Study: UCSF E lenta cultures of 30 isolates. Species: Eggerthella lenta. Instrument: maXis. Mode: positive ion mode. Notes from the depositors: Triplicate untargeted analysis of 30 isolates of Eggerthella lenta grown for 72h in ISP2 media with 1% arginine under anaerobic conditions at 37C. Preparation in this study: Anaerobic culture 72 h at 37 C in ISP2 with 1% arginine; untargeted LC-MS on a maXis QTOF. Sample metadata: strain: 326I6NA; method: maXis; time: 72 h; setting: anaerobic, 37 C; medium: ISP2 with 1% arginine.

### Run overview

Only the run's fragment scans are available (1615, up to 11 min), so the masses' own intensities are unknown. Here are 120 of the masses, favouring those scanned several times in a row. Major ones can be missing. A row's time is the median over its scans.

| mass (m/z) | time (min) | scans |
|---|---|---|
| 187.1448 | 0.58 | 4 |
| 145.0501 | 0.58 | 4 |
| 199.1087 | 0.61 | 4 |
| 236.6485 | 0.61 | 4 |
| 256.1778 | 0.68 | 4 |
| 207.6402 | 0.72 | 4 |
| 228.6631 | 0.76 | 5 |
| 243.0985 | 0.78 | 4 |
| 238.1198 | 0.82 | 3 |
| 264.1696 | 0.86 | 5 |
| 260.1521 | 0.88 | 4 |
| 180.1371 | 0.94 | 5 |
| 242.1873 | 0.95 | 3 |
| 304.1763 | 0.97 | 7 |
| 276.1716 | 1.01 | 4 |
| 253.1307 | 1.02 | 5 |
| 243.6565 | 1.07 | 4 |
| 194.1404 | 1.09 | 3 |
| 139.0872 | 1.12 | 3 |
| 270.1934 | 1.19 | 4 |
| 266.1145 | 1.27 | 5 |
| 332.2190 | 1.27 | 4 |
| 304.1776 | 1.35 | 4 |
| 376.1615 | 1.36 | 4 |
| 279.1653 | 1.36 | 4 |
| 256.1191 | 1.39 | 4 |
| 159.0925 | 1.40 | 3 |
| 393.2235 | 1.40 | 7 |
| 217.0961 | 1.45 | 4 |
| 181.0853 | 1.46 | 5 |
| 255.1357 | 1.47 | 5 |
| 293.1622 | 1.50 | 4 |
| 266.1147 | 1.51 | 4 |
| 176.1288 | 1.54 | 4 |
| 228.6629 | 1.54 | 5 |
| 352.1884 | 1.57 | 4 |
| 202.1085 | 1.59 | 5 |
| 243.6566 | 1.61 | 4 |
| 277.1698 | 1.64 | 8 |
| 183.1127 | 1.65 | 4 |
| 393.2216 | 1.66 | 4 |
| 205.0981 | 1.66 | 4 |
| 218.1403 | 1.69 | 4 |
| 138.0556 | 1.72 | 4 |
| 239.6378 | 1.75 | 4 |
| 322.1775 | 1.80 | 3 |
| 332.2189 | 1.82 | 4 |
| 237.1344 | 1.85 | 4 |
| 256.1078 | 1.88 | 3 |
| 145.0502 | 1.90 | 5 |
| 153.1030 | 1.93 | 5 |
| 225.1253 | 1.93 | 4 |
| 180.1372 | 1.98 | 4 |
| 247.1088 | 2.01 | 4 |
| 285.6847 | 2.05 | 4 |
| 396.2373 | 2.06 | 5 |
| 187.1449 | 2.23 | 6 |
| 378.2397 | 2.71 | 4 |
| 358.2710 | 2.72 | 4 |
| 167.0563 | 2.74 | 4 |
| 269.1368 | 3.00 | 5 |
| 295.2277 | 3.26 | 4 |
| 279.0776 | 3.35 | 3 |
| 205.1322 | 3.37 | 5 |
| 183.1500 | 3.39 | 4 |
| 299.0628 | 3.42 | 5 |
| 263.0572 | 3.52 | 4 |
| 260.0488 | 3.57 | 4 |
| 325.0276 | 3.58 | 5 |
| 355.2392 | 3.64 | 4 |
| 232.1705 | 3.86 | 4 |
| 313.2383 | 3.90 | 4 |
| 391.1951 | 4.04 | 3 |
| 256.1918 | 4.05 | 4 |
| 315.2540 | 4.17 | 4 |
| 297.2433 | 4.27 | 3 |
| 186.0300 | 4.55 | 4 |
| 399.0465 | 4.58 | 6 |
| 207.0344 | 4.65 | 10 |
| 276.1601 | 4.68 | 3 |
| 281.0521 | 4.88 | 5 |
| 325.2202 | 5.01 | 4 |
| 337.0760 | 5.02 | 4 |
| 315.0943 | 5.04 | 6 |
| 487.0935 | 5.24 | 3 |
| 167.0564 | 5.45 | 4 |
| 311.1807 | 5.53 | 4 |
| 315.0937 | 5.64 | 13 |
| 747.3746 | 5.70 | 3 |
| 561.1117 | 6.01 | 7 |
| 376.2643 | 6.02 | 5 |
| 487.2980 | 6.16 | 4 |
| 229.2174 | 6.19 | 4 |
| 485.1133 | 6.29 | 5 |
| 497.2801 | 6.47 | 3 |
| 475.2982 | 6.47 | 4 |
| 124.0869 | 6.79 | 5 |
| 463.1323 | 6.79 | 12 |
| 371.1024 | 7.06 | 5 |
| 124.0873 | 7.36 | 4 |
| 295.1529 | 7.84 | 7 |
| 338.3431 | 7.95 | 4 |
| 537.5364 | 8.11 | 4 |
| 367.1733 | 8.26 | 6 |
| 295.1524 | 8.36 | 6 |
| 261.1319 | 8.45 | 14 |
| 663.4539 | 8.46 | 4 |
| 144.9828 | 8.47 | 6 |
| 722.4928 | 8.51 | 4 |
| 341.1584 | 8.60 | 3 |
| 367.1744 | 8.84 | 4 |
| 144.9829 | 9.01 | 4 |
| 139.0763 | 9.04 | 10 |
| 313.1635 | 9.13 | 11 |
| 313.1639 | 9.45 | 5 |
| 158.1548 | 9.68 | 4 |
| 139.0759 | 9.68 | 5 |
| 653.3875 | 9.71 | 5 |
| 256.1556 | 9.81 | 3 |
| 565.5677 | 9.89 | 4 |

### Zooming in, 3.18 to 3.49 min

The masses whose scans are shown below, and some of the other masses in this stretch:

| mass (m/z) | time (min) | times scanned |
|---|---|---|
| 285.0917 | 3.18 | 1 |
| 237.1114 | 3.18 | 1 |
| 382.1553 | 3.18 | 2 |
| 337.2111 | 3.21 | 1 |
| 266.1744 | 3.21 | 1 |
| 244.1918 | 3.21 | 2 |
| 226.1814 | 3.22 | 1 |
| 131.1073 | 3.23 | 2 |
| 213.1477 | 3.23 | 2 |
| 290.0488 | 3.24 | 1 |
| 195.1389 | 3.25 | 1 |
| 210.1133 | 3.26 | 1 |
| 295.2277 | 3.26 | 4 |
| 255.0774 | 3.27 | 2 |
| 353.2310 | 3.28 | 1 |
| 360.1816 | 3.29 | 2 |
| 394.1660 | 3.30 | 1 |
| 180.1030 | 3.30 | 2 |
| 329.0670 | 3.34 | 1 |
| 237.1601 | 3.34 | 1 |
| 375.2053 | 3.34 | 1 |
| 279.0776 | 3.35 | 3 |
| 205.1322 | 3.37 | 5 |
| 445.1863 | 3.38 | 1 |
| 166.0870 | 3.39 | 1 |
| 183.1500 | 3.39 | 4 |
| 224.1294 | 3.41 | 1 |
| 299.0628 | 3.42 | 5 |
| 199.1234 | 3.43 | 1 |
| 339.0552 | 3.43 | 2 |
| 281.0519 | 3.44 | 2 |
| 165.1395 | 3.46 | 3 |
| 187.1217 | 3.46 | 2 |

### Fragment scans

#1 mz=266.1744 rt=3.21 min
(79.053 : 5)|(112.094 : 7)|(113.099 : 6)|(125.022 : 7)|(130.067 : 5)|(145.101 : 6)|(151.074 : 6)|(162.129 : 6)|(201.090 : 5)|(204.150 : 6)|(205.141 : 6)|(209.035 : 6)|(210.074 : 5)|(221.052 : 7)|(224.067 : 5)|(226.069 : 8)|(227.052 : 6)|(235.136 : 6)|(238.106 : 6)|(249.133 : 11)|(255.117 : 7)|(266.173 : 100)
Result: Tentative composition C13H25NNaO3+. Another ion of the same compound would help confirm this.

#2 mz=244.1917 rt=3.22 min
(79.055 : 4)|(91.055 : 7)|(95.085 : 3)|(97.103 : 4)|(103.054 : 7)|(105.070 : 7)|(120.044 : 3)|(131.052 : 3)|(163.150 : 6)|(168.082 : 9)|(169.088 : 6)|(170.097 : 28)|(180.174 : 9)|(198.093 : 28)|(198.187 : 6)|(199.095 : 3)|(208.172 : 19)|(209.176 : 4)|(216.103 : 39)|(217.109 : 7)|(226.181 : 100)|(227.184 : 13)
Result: Likely formula C13H25NO3 ([M+H]+, ion C13H26NO3+).

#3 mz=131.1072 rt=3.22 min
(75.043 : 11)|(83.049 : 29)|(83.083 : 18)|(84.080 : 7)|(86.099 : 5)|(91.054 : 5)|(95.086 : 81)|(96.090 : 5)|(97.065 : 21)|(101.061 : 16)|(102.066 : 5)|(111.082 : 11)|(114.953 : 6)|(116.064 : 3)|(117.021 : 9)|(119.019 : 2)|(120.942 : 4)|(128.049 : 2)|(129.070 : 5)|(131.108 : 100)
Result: Likely formula C7H14O2 ([M+H]+, ion C7H15O2+). This scan alone may not settle the call. Estimated probability 0.81.
Peak assignments:
- 83.049 = C5H7O+
- 95.086 = C7H11+ (loss of 2 H2O)
- 97.065 = C6H9O+
- 101.061 = C5H9O2+ (loss of C2H6)
- 131.108 = precursor
Chance of each structure for C7H14O2 [M+H]+:
- 2-methylbutyl acetate, CCC(C)COC(C)=O: 0.31
- 2,5-dimethyloxan-4-ol, CC1CC(O)C(C)CO1: 0.07
- 2-(2-hydroxypropan-2-yl)-1-methylcyclopropan-1-ol, CC(C)(O)C1CC1(C)O: 0.06
- none of these: 0.56

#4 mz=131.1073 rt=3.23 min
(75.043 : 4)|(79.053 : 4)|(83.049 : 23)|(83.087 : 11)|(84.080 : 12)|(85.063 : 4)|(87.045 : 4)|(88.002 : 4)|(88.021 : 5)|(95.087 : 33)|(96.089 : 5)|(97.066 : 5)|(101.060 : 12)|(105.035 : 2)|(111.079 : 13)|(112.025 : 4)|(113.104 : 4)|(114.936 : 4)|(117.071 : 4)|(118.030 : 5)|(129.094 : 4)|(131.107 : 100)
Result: Losses from the precursor: 2 H2O to 95.087. By mass alone: 101.060 C5H9O2+, 87.045 C4H7O2+, 83.087 C6H11+. No confident formula. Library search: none.

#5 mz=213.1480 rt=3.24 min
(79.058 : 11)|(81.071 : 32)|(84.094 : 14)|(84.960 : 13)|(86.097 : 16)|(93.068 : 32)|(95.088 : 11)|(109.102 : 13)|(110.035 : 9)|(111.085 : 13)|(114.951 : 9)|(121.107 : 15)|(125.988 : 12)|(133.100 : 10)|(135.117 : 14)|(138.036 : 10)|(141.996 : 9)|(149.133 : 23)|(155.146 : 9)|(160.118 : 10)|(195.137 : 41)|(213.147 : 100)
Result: Losses from the precursor: H2O to 195.137, CH2O2 + H2O to 149.133. By mass alone: 149.133 C11H17+, 135.117 C10H15+, 109.102 C8H13+. No confident formula. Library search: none.

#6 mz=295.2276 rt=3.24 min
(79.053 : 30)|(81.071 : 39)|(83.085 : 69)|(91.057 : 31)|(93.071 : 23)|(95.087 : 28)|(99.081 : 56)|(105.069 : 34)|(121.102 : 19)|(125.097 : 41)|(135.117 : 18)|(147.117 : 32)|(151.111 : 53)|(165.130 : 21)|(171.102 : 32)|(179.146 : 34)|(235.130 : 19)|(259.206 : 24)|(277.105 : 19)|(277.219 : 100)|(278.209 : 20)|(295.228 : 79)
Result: The ion is C18H31O3+.

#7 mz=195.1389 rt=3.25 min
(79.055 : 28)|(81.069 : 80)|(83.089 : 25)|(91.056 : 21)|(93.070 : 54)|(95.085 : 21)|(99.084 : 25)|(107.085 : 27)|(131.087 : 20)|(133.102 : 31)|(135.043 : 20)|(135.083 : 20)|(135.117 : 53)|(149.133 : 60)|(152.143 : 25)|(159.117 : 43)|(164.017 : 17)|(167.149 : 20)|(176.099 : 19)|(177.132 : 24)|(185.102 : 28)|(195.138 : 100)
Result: The ion is C12H19O2+. This scan alone may not settle the call.

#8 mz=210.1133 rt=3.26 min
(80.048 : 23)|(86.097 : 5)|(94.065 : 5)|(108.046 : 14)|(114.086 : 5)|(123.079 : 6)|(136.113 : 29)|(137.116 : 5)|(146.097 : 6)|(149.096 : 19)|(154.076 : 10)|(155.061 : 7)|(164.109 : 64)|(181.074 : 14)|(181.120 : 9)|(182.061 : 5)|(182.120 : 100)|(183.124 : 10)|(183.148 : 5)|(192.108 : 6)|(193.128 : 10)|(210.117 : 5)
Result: The ion is C11H16NO3+.

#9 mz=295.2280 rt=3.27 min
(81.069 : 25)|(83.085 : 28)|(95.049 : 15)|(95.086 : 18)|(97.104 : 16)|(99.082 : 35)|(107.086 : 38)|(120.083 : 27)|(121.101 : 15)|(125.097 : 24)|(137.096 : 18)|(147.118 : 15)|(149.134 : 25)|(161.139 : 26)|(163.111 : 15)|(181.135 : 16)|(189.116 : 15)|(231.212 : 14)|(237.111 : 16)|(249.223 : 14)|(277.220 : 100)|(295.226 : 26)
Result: Losses from the precursor: CH2O2 to 249.223, CH2O2 + H2O to 231.212. By mass alone: 147.118 C11H15+, 125.097 C8H13O+, 121.101 C9H13+, 107.086 C8H11+, 95.086 C7H11+, 83.085 C6H11+, 81.069 C6H9+. No confident formula. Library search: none.

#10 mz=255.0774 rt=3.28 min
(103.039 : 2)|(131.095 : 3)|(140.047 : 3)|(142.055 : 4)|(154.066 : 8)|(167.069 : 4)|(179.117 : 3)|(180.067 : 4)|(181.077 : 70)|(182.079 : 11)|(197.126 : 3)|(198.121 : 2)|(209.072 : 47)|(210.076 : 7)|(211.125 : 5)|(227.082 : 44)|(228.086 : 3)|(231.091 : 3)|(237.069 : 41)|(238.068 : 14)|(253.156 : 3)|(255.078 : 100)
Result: Likely formula C14H10N2O3 ([M+H]+, ion C14H11N2O3+). This scan alone may not settle the call. Estimated probability 0.78.
Peak assignments:
- 154.066 = C11H8N+ (loss of C3H3NO3)
- 181.077 = C12H9N2+ (loss of C2H2O3)
- 209.072 = C13H9N2O+ (loss of CH2O2)
- 227.082 = C13H11N2O2+ (loss of CO)
- 255.078 = precursor

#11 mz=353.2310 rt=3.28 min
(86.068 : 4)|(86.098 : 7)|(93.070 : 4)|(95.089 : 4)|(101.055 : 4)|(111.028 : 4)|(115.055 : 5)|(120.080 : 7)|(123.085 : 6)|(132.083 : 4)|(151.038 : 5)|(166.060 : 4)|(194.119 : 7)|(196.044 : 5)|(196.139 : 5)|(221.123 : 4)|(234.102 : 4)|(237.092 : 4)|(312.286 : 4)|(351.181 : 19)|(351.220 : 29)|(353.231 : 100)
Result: By mass alone: 120.080 C8H10N+, 115.055 C9H7+, 93.070 C7H9+, 86.098 C5H12N+. Possible markers: 120.080 (phenylalanine immonium), 86.098 (leucine or isoleucine immonium). No confident formula. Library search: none.

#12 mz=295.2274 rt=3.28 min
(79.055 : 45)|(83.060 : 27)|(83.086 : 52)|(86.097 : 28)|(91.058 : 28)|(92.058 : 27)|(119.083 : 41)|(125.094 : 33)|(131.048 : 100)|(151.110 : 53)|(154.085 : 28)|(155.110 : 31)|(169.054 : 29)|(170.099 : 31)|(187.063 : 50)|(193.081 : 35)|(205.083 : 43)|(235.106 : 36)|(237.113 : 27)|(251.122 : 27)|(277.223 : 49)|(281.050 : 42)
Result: By mass alone: 86.097 C5H12N+, 83.086 C6H11+, 83.060 C4H7N2+, 79.055 C6H7+. Possible markers: 86.097 (leucine or isoleucine immonium). No confident formula. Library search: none.

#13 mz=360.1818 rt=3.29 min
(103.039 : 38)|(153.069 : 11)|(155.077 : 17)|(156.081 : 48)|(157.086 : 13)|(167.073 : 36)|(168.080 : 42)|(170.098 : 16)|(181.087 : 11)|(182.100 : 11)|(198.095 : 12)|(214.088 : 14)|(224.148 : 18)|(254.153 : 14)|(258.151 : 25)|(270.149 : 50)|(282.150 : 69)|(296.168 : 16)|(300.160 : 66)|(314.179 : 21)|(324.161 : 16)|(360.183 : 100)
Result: Likely formula C20H25NO5 ([M+H]+, ion C20H26NO5+). Estimated probability 0.75.
Peak assignments:
- 103.039 = C4H7O3+
- 156.081 = C11H10N+
- 167.073 = C12H9N+•
- 181.087 = C10H13O3+ (loss of C10H13NO2)
- 214.088 = C13H12NO2+ (loss of C7H14O3)
- 254.153 = C17H20NO+ (loss of C3H6O4)
- 270.149 = C17H20NO2+ (loss of C3H6O3)
- 282.150 = C18H20NO2+ (loss of C2H6O3)
- 300.160 = C18H22NO3+ (loss of C2H4O2)
- 324.161 = C20H22NO3+ (loss of 2 H2O)
- 360.183 = precursor

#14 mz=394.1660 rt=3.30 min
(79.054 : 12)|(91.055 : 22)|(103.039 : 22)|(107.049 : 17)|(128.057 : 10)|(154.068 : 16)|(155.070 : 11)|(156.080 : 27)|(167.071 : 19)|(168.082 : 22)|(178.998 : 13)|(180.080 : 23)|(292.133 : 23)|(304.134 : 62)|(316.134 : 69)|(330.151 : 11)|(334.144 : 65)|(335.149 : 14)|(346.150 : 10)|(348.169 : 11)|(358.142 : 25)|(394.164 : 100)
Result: Tentative composition C23H24NO5+. Estimated probability 0.68.
Peak assignments:
- 79.054 = C6H7+
- 91.055 = C7H7+
- 103.039 = C4H7O3+
- 107.049 = C7H7O+
- 155.070 = C8H11O3+
- 167.071 = C9H11O3+
- 168.082 = C12H10N+
- 180.080 = C13H10N+
- 292.133 = C19H18NO2+ (loss of C4H6O3)
- 304.134 = C20H18NO2+ (loss of C3H6O3)
- 316.134 = C21H18NO2+ (loss of C2H6O3)
- 330.151 = C22H20NO2+ (loss of CH2O2 + H2O)
- 334.144 = C21H20NO3+ (loss of C2H4O2)
- 358.142 = C23H20NO3+ (loss of 2 H2O)
- 394.164 = precursor

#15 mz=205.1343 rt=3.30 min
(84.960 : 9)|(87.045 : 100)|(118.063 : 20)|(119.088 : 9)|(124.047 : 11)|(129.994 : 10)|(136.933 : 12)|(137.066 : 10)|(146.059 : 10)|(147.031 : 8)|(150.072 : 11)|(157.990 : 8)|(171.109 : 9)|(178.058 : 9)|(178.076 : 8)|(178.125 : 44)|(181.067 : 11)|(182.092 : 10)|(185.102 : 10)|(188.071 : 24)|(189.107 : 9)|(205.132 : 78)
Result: No confident formula. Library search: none.

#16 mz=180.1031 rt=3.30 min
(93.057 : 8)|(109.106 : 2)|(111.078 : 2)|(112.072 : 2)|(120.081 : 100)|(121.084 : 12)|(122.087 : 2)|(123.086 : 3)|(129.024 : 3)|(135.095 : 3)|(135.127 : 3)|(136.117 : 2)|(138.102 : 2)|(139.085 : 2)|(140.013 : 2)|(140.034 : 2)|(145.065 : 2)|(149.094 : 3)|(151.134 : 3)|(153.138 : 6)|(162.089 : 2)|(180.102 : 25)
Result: Likely formula C10H13NO2 ([M+H]+, ion C10H14NO2+). Estimated probability 0.85.
Peak assignments:
- 120.081 = C8H10N+ (loss of C2H4O2)
- 180.102 = precursor
Chance of each structure for C10H13NO2 [M+H]+:
- Methyl l-phenylalaninate, COC(=O)C(N)Cc1ccccc1: 0.19
- none of these: 0.81

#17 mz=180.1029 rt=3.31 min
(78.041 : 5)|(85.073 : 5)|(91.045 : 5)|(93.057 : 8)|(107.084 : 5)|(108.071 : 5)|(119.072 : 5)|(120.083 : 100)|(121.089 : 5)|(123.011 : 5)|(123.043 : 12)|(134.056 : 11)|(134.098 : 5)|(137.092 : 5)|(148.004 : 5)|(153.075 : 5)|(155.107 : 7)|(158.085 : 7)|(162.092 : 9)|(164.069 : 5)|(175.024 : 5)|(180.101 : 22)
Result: Tentative composition C10H14NO2+. Much of the strong signal is not assigned to this ion.

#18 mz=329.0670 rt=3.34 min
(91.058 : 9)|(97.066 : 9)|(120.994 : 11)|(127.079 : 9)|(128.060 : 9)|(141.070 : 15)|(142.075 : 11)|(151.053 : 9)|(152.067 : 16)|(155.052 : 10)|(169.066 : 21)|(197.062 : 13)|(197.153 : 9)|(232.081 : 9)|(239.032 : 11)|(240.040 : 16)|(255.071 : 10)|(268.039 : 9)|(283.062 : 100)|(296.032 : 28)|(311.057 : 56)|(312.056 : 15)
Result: Likely formula C17H12O7 ([M+H]+, ion C17H13O7+). Estimated probability 0.77.
Peak assignments:
- 141.070 = C11H9+ (loss of C6H4O7)
- 169.066 = C12H9O+ (loss of C5H4O6)
- 283.062 = C16H11O5+ (loss of CH2O2)
- 311.057 = C17H11O6+ (loss of H2O)
Chance of each structure for C17H12O7 [M+H]+:
- Boeravinone O, COc1cc(O)c2c(=O)c3c(oc2c1)C(O)Oc1c(O)cccc1-3: 0.13
- COc1cc(O)c2c(c1)C(=O)c1cc(C)c(C(=O)O)c(O)c1C2=O: 0.04
- none of these: 0.83

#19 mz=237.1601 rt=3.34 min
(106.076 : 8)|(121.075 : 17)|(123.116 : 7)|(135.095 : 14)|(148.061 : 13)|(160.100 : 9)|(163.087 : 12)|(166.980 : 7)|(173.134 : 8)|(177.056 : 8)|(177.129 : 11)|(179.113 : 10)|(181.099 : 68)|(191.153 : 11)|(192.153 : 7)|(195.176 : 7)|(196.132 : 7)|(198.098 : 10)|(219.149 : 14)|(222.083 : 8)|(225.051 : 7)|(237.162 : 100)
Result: Tentative composition C13H21N2O2+.

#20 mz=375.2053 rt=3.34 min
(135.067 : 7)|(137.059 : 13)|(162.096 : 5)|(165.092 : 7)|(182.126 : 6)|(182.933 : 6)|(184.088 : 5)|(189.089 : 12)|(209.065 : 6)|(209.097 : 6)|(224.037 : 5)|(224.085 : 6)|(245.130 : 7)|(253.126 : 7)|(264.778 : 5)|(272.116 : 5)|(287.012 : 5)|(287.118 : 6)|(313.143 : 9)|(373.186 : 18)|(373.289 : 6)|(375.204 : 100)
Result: Tentative composition C22H28N2NaO2+. Another ion of the same compound would help confirm this.

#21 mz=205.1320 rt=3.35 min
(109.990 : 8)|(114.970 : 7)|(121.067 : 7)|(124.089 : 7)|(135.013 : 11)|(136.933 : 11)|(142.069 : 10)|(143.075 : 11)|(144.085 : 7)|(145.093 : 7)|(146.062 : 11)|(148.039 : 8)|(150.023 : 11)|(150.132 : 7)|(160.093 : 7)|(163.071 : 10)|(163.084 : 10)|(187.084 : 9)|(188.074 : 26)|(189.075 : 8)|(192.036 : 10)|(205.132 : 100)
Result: Tentative composition C10H18N2NaO+. Another ion of the same compound would help confirm this.

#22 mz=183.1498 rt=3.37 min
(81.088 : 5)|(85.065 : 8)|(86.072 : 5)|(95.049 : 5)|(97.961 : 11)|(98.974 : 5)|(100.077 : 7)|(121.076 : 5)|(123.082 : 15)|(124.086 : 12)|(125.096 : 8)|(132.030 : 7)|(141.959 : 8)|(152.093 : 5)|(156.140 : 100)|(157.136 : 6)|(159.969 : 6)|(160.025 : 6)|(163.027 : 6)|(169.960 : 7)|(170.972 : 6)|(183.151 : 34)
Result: Likely formula C10H18N2O ([M+H]+, ion C10H19N2O+). This scan alone may not settle the call. Estimated probability 0.81.
Peak assignments:
- 85.065 = C5H9O+ (loss of C5H10N2)
- 95.049 = C6H7O+ (loss of C4H12N2)
- 121.076 = C7H9N2+
- 125.096 = C8H13O+ (loss of C2H6N2)
- 156.140 = C9H18NO+ (loss of HCN)
- 183.151 = precursor

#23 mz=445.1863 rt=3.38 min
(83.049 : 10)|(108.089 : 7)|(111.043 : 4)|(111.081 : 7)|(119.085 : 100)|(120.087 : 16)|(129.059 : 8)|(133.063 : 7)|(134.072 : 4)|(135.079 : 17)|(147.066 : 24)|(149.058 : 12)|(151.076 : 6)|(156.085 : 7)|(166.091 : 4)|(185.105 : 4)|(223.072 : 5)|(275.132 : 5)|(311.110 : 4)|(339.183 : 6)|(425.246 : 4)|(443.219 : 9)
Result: Tentative composition C24H29O8+. Estimated probability 0.57.
Peak assignments:
- 83.049 = C5H7O+
- 111.081 = C7H11O+
- 119.085 = C9H11+
- 147.066 = C6H11O4+
- 151.076 = C9H11O2+

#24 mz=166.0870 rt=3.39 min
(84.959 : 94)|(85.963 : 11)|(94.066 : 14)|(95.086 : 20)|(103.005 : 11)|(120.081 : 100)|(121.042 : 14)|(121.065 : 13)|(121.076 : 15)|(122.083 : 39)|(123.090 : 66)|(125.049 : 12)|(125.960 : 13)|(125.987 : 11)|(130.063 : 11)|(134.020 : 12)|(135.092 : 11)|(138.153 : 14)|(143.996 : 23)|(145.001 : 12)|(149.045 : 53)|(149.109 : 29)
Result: The ion is C9H12NO2+.

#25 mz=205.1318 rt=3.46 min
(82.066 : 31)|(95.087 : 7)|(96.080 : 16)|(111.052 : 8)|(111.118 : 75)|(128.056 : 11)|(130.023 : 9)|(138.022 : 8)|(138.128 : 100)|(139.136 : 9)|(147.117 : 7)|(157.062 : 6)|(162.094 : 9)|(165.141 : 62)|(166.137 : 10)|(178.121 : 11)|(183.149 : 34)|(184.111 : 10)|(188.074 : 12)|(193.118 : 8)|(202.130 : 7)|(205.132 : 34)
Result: Appears at about the same time as scan 22, and the two masses fit one molecule, C10H18N2O, as [M+H]+ there and [M+Na]+ here. The ion is then C10H18N2NaO+.
Peak assignments:
- 82.066 = C5H8N+ (loss of C5H10NNaO)
- 96.080 = C6H10N+ (loss of C4H8NNaO)
- 111.052 = C3H8N2NaO+ (loss of C7H10)
- 111.118 = C8H15+ (loss of C2H3N2NaO)
- 138.128 = C9H16N+ (loss of CH2NNaO)
- 178.121 = C9H17NNaO+ (loss of HCN)
- 205.132 = precursor

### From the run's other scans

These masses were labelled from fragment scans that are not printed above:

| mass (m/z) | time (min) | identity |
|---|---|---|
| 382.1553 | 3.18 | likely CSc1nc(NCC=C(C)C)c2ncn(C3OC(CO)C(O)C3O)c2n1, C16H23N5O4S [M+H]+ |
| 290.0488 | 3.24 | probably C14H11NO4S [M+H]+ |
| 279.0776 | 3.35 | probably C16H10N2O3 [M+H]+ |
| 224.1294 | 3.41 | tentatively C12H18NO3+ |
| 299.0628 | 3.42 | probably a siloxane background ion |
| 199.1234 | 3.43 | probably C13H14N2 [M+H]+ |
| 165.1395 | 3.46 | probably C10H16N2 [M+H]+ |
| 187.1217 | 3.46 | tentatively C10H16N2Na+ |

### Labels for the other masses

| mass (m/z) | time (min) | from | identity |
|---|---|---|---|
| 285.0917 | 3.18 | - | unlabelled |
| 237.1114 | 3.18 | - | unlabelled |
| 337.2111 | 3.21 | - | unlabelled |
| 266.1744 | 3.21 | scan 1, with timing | probably [M+Na]+ of the molecule that gives 244.1918 (C13H25NO3) |
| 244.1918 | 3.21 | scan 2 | probably C13H25NO3 [M+H]+ |
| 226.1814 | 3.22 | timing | probably [M+H-H2O]+ of the molecule that gives 244.1918 (C13H25NO3) |
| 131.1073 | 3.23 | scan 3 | probably C7H14O2 [M+H]+ |
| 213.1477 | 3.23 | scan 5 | unlabelled |
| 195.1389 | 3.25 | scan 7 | probably C12H19O2+ |
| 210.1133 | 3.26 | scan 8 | probably C11H16NO3+ |
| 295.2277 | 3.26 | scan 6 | probably C18H31O3+ |
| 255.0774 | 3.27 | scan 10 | probably C14H10N2O3 [M+H]+ |
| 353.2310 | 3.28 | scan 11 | unlabelled |
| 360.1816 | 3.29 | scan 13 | probably C20H25NO5 [M+H]+ |
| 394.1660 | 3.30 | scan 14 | tentatively C23H24NO5+ |
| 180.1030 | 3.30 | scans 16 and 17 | probably C10H13NO2 [M+H]+ |
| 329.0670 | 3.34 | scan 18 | probably C17H12O7 [M+H]+ |
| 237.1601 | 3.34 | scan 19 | tentatively C13H21N2O2+ |
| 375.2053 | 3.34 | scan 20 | tentatively C22H28N2NaO2+ |
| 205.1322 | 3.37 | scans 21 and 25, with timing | probably [M+Na]+ of the molecule that gives 183.1500 (C10H18N2O) |
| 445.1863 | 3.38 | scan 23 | tentatively C24H29O8+ |
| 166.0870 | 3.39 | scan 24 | probably C9H12NO2+ |
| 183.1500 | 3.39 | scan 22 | probably C10H18N2O [M+H]+ |
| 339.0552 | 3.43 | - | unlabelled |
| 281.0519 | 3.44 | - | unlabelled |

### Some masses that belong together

- At 3.21 min, 3 masses probably come from one molecule, C13H25NO3: 244.1918 [M+H]+, 266.1744 [M+Na]+ and 226.1814 [M+H-H2O]+.
- At 3.39 min, 2 masses probably come from one molecule, C10H18N2O: 183.1500 [M+H]+ and 205.1322 [M+Na]+.